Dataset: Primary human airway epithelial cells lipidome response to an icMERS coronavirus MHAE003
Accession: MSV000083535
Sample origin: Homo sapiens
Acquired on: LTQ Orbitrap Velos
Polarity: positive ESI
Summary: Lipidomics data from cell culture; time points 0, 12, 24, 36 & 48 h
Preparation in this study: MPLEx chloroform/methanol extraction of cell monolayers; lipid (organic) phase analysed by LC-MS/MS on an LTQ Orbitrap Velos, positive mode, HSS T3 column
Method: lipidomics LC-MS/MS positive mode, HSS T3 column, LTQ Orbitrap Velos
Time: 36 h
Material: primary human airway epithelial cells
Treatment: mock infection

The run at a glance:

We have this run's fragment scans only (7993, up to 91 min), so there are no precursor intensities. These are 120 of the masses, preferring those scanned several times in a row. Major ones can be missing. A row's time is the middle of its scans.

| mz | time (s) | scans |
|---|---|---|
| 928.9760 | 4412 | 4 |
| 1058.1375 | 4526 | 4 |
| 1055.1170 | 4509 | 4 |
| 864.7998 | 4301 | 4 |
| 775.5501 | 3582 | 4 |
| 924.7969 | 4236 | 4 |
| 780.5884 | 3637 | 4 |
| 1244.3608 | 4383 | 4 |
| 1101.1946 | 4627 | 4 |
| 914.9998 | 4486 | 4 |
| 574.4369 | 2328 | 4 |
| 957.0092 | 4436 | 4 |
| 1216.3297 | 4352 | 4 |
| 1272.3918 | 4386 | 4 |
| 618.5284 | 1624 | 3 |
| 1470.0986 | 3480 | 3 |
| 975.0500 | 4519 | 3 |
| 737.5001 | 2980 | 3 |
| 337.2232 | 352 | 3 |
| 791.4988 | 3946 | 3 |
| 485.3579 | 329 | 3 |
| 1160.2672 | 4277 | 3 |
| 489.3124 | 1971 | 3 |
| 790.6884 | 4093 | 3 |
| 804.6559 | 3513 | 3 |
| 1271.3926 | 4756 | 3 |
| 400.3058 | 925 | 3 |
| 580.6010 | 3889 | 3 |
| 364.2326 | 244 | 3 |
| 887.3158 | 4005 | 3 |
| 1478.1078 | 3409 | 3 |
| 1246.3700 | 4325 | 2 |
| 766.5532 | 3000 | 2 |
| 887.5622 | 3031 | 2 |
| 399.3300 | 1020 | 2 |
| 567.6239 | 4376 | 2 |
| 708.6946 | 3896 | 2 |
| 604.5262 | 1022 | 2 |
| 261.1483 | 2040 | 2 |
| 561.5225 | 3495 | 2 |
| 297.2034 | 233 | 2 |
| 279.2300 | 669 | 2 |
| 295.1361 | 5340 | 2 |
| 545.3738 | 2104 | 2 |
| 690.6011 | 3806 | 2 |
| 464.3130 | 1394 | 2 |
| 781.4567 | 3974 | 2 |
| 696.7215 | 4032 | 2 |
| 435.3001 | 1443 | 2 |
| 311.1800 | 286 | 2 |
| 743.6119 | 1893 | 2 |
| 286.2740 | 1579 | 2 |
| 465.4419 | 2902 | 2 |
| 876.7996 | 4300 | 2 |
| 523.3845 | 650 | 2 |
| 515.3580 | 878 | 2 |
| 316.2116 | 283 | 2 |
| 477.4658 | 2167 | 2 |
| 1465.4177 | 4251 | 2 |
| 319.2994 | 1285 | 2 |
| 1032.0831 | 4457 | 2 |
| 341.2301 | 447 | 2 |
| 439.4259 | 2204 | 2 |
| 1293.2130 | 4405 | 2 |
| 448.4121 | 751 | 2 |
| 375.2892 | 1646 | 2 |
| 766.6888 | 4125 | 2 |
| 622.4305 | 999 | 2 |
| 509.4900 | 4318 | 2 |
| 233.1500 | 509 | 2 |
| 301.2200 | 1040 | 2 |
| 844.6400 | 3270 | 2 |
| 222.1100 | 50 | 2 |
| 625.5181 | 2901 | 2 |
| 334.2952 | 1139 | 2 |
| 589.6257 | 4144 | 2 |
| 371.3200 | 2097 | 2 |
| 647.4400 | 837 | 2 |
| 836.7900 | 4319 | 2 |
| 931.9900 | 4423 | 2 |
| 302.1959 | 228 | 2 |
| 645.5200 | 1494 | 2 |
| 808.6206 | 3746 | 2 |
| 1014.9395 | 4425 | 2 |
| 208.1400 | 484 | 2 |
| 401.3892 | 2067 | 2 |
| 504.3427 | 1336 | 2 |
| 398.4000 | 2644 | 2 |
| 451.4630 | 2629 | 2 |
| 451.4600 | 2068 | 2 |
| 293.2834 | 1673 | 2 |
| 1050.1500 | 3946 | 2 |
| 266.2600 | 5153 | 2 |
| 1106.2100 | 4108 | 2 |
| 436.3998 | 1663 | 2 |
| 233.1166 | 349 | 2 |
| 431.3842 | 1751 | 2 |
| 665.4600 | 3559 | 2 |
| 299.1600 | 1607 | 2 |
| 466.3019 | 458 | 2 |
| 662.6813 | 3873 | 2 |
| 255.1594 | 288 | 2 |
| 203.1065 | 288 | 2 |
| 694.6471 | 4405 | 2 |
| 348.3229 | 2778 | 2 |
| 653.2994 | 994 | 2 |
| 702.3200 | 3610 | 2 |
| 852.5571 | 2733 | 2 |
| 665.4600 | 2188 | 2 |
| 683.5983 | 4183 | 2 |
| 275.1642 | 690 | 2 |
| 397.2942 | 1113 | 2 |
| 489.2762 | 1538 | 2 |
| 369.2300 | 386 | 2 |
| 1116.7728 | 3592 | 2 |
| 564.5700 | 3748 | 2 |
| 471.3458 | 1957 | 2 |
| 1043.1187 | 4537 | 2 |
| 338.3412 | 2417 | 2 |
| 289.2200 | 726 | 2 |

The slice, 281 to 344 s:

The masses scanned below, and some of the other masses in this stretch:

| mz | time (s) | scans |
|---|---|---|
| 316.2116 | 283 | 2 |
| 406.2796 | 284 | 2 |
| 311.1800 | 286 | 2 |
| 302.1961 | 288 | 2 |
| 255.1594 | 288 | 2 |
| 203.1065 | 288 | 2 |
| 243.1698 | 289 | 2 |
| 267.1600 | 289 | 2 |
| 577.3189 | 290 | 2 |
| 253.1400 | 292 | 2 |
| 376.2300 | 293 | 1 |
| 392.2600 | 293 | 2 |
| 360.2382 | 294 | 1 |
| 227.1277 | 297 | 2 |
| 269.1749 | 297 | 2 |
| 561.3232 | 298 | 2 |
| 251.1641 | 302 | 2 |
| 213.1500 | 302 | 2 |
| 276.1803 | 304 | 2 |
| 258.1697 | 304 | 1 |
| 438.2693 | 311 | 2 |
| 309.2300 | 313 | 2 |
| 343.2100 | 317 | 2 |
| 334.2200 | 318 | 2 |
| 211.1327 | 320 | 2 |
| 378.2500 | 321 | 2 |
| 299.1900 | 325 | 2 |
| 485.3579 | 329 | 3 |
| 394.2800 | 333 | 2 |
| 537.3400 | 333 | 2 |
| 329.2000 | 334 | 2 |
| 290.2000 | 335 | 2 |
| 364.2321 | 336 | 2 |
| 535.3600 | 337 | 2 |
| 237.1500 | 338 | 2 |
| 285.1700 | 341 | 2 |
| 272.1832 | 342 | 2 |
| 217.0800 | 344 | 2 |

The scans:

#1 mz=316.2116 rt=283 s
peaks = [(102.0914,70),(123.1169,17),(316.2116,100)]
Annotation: Ion C16H30NO5+, likely [M+H]+ of C16H29NO5; structure open. Confidence 0.91.
Assigned peaks: 316.2116 C16H30NO5+ precursor; 123.1169 C9H15+; 102.0914 C5H12NO+
Candidates for C16H29NO5 [M+H]+, with the chance of each: COC(=O)CCC(=O)OCCN1C(C)(C)CC(O)CC1(C)C (0.11); CC1(C)CC(OC(=O)CCCC(=O)O)CC(C)(C)N1CCO (in silico) (0.03); COC(=O)CCC(=O)OC1CC(C)(C)N(CCO)C(C)(C)C1 (in silico) (0.03); not listed (0.83)

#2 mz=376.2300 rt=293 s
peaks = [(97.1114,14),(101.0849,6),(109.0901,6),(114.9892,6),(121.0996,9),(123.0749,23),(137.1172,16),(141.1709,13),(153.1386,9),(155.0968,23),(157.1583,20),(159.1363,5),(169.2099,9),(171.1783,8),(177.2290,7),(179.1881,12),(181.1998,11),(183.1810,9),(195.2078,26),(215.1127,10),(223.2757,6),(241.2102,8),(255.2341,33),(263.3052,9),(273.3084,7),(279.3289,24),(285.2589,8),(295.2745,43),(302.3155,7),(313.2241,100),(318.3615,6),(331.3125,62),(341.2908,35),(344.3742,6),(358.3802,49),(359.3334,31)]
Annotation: Composition C18H34NO7+; not identified further. A better scan would help confirm this. Some main peaks are unassigned, so the spectrum may be mixed.

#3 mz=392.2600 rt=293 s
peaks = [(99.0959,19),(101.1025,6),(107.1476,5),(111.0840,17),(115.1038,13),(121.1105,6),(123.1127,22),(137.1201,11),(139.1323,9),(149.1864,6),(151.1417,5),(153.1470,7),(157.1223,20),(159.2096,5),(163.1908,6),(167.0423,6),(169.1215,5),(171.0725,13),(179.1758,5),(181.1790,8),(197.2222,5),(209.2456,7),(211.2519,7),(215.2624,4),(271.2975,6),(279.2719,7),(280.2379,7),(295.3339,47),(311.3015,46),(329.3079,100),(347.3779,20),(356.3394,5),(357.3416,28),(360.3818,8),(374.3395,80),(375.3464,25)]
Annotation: Best ion formula, uncertain: C19H38NO7+. A better scan would help confirm this. Some main peaks are unassigned, so the spectrum may be mixed.

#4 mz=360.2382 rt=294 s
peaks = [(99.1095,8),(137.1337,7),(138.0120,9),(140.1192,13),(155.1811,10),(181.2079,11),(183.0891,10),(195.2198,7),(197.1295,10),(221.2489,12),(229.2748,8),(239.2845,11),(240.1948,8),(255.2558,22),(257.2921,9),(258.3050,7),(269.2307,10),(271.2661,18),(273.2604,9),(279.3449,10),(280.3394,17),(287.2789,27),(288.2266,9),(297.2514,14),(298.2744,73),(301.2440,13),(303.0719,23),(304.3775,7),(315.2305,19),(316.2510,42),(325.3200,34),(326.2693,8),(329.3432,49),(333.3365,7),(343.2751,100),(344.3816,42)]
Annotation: Mass differences fit CO2 to 316.2510. Low-mass fragments fit 137.1337 C10H17+.

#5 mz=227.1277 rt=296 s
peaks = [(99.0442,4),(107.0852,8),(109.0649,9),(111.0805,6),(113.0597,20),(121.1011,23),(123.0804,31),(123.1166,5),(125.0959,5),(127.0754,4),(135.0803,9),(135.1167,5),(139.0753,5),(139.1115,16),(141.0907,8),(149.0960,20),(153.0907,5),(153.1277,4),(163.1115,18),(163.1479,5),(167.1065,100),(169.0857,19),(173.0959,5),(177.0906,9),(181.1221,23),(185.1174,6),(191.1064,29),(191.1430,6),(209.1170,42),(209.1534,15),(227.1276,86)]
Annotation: Ion C12H19O4+, likely [M+H]+ of C12H18O4; structure open. Confidence 0.75.
Assigned peaks: 227.1276 C12H19O4+ precursor; 209.1170 C12H17O3+ (loss of H2O); 191.1064 C12H15O2+ (loss of 2 H2O); 185.1174 C10H17O3+ (loss of C2H2O); 181.1221 C11H17O2+ (loss of CH2O2); 177.0906 C11H13O2+; 173.0959 C12H13O+ (loss of 3 H2O); 169.0857 C9H13O3+ (loss of C3H6O); 167.1065 C10H15O2+ (loss of C2H4O2); 163.1115 C11H15O+ (loss of CH2O2 + H2O); 153.1277 C10H17O+ (loss of C2H2O3); 153.0907 C9H13O2+ (loss of C3H6O2); 149.0960 C10H13O+ (loss of C2H6O3); 141.0907 C8H13O2+ (loss of C4H6O2); 139.1115 C9H15O+ (loss of C3H4O3); 139.0753 C8H11O2+ (loss of C4H8O2); 135.1167 C10H15+ (loss of C2H4O4); 135.0803 C9H11O+ (loss of C3H8O3); 127.0754 C7H11O2+; 125.0959 C8H13O+; 123.1166 C9H15+; 123.0804 C8H11O+; 121.1011 C9H13+; 113.0597 C6H9O2+; 111.0805 C7H11O+; 109.0649 C7H9O+; 107.0852 C8H11+; 99.0442 C5H7O2+

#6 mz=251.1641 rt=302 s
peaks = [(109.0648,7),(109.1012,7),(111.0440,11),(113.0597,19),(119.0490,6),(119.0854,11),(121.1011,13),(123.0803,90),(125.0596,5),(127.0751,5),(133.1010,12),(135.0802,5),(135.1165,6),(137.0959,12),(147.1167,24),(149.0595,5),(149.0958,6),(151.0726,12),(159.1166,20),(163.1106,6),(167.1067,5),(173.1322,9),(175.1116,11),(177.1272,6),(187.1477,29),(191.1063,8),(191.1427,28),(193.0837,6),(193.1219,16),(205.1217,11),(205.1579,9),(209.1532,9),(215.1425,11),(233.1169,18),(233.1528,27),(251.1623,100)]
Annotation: Composition C15H23O3+; not identified further. Confidence 1.00.
Assigned peaks: 251.1623 C15H23O3+ precursor; 233.1528 C15H21O2+ (loss of H2O); 215.1425 C15H19O+ (loss of 2 H2O); 209.1532 C13H21O2+ (loss of C2H2O); 205.1579 C14H21O+ (loss of CH2O2); 205.1217 C13H17O2+ (loss of C2H6O); 193.1219 C12H17O2+ (loss of C3H6O); 191.1427 C13H19O+ (loss of C2H4O2); 191.1063 C12H15O2+ (loss of C3H8O); 187.1477 C14H19+ (loss of CH2O2 + H2O); 177.1272 C12H17O+ (loss of C3H6O2); 175.1116 C12H15O+ (loss of C3H8O2); 173.1322 C13H17+ (loss of C2H6O3); 167.1067 C10H15O2+ (loss of C5H8O); 163.1106 C11H15O+ (loss of C4H8O2); 159.1166 C12H15+ (loss of C3H8O3); 149.0958 C10H13O+; 149.0595 C9H9O2+; 147.1167 C11H15+; 137.0959 C9H13O+; 135.1165 C10H15+; 135.0802 C9H11O+; 133.1010 C10H13+; 127.0751 C7H11O2+; 125.0596 C7H9O2+; 123.0803 C8H11O+; 121.1011 C9H13+; 119.0854 C9H11+; 119.0490 C8H7O+; 113.0597 C6H9O2+; 111.0440 C6H7O2+; 109.1012 C8H13+; 109.0648 C7H9O+

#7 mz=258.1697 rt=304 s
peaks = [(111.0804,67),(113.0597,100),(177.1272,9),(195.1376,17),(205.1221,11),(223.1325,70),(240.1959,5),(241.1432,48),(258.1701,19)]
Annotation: Composition C13H24NO4+; not identified further. Confidence 1.00. Likely class: Lactones.
Assigned peaks: 258.1701 C13H24NO4+ precursor; 241.1432 C13H21O4+ (loss of NH3); 223.1325 C13H19O3+ (loss of H2O + NH3); 205.1221 C13H17O2+ (loss of 2 H2O + NH3); 195.1376 C12H19O2+ (loss of CH5NO2); 177.1272 C12H17O+; 113.0597 C6H9O2+; 111.0804 C7H11O+

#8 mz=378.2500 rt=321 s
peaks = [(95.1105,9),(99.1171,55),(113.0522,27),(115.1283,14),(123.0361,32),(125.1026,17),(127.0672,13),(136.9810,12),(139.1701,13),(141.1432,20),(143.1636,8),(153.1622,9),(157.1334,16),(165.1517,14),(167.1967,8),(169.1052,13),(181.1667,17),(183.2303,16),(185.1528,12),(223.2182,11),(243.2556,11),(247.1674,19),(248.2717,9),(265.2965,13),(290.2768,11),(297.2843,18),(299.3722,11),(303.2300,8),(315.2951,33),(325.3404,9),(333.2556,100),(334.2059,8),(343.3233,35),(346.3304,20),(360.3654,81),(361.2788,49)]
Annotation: Low-mass fragments fit 99.1171 C7H15+.

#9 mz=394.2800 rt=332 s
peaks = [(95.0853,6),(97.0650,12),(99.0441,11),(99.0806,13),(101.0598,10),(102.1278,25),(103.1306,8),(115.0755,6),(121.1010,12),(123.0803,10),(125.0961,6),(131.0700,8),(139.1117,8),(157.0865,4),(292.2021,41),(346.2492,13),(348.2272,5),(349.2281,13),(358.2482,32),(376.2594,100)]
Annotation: Low-mass fragments fit 121.1010 C9H13+, 102.1278 C6H16N+, 95.0853 C7H11+.

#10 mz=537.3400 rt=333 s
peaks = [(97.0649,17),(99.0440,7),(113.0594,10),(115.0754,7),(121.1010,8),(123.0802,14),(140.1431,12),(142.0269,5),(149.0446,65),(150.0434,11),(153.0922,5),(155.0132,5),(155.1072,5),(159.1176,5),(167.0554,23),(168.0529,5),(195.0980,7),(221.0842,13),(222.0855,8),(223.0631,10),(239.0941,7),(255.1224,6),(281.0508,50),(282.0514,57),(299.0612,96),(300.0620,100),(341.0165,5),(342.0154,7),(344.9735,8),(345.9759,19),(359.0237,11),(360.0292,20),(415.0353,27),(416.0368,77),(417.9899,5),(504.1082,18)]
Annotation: Low-mass fragments fit 153.0922 C9H13O2+, 140.1431 C9H18N+, 121.1010 C9H13+.

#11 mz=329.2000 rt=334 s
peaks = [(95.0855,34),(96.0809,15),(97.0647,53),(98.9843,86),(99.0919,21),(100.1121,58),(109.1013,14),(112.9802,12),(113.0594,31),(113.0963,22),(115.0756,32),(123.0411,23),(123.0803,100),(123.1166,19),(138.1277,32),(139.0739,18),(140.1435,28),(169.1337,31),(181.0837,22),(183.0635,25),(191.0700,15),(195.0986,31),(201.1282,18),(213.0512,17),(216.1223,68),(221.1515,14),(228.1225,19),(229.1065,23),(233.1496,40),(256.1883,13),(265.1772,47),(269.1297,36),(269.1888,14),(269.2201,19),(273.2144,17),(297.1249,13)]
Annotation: Low-mass fragments fit 140.1435 C9H18N+, 138.1277 C9H16N+, 123.1166 C9H15+, 109.1013 C8H13+, 100.1121 C6H14N+, 99.0919 C5H11N2+, 96.0809 C6H10N+, 95.0855 C7H11+.

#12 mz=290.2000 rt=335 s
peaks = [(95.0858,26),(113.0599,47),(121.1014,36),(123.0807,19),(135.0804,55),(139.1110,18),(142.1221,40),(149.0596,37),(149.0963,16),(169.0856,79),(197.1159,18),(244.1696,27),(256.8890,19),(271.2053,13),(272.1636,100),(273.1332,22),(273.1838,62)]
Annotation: Low-mass fragments fit 95.0858 C7H11+.

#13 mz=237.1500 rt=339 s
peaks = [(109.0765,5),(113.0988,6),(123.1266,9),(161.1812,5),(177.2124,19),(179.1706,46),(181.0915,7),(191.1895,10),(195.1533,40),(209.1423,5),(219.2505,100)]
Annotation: Best ion formula, uncertain: C14H21O3+. A better scan would help confirm this. Some main peaks are unassigned, so the spectrum may be mixed.

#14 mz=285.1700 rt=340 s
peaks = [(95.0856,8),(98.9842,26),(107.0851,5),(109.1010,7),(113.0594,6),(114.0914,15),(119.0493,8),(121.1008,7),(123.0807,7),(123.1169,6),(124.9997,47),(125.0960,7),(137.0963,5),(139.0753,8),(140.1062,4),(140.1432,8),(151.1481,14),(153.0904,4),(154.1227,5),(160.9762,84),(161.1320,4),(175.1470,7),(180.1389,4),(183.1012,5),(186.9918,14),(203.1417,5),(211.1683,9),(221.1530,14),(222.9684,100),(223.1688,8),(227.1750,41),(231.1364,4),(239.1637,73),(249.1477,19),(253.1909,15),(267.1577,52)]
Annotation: Mass differences fit CH2O2 to 239.1637, CH2O2 + H2O to 221.1530. Low-mass fragments fit 151.1481 C11H19+, 140.1432 C9H18N+, 123.1169 C9H15+, 121.1008 C9H13+, 109.1010 C8H13+, 95.0856 C7H11+.

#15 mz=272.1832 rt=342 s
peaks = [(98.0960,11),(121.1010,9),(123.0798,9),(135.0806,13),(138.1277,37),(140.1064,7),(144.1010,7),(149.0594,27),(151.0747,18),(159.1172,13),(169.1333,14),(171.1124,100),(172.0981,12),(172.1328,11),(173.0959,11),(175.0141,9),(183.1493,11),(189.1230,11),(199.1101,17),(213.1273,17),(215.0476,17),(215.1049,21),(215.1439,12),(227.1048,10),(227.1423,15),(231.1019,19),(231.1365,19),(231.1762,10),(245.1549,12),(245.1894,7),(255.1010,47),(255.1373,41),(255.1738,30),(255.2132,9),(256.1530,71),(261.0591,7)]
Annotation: Low-mass fragments fit 121.1010 C9H13+, 98.0960 C6H12N+.

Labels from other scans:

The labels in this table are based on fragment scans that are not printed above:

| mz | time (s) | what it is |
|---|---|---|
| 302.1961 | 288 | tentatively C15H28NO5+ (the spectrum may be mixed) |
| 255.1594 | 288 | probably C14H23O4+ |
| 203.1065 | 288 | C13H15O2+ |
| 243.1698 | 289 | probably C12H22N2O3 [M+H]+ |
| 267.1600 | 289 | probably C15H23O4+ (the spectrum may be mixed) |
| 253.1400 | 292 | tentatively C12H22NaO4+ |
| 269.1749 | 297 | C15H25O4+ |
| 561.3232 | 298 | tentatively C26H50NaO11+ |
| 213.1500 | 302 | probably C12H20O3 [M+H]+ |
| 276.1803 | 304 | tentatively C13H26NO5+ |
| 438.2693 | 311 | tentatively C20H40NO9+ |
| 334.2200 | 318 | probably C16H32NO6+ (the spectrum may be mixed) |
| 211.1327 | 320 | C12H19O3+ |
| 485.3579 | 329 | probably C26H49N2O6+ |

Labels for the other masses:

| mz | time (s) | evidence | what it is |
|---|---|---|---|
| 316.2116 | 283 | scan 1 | probably C16H29NO5 [M+H]+ |
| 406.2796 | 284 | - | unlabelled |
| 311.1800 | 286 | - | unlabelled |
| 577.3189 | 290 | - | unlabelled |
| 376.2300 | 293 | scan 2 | probably C18H34NO7+ (the spectrum may be mixed) |
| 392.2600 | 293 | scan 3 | tentatively C19H38NO7+ (the spectrum may be mixed) |
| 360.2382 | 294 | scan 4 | unlabelled |
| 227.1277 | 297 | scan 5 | probably C12H18O4 [M+H]+ |
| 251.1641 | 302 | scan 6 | C15H23O3+ |
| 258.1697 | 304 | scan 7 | C13H24NO4+ |
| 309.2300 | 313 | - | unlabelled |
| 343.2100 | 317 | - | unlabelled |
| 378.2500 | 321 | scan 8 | unlabelled |
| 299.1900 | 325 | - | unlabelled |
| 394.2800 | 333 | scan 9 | unlabelled |
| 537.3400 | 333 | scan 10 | unlabelled |
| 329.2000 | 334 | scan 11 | unlabelled |
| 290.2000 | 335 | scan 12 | unlabelled |
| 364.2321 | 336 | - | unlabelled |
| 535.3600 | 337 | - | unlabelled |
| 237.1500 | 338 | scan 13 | tentatively C14H21O3+ (the spectrum may be mixed) |
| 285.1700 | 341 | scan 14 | unlabelled |
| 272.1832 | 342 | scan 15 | unlabelled |
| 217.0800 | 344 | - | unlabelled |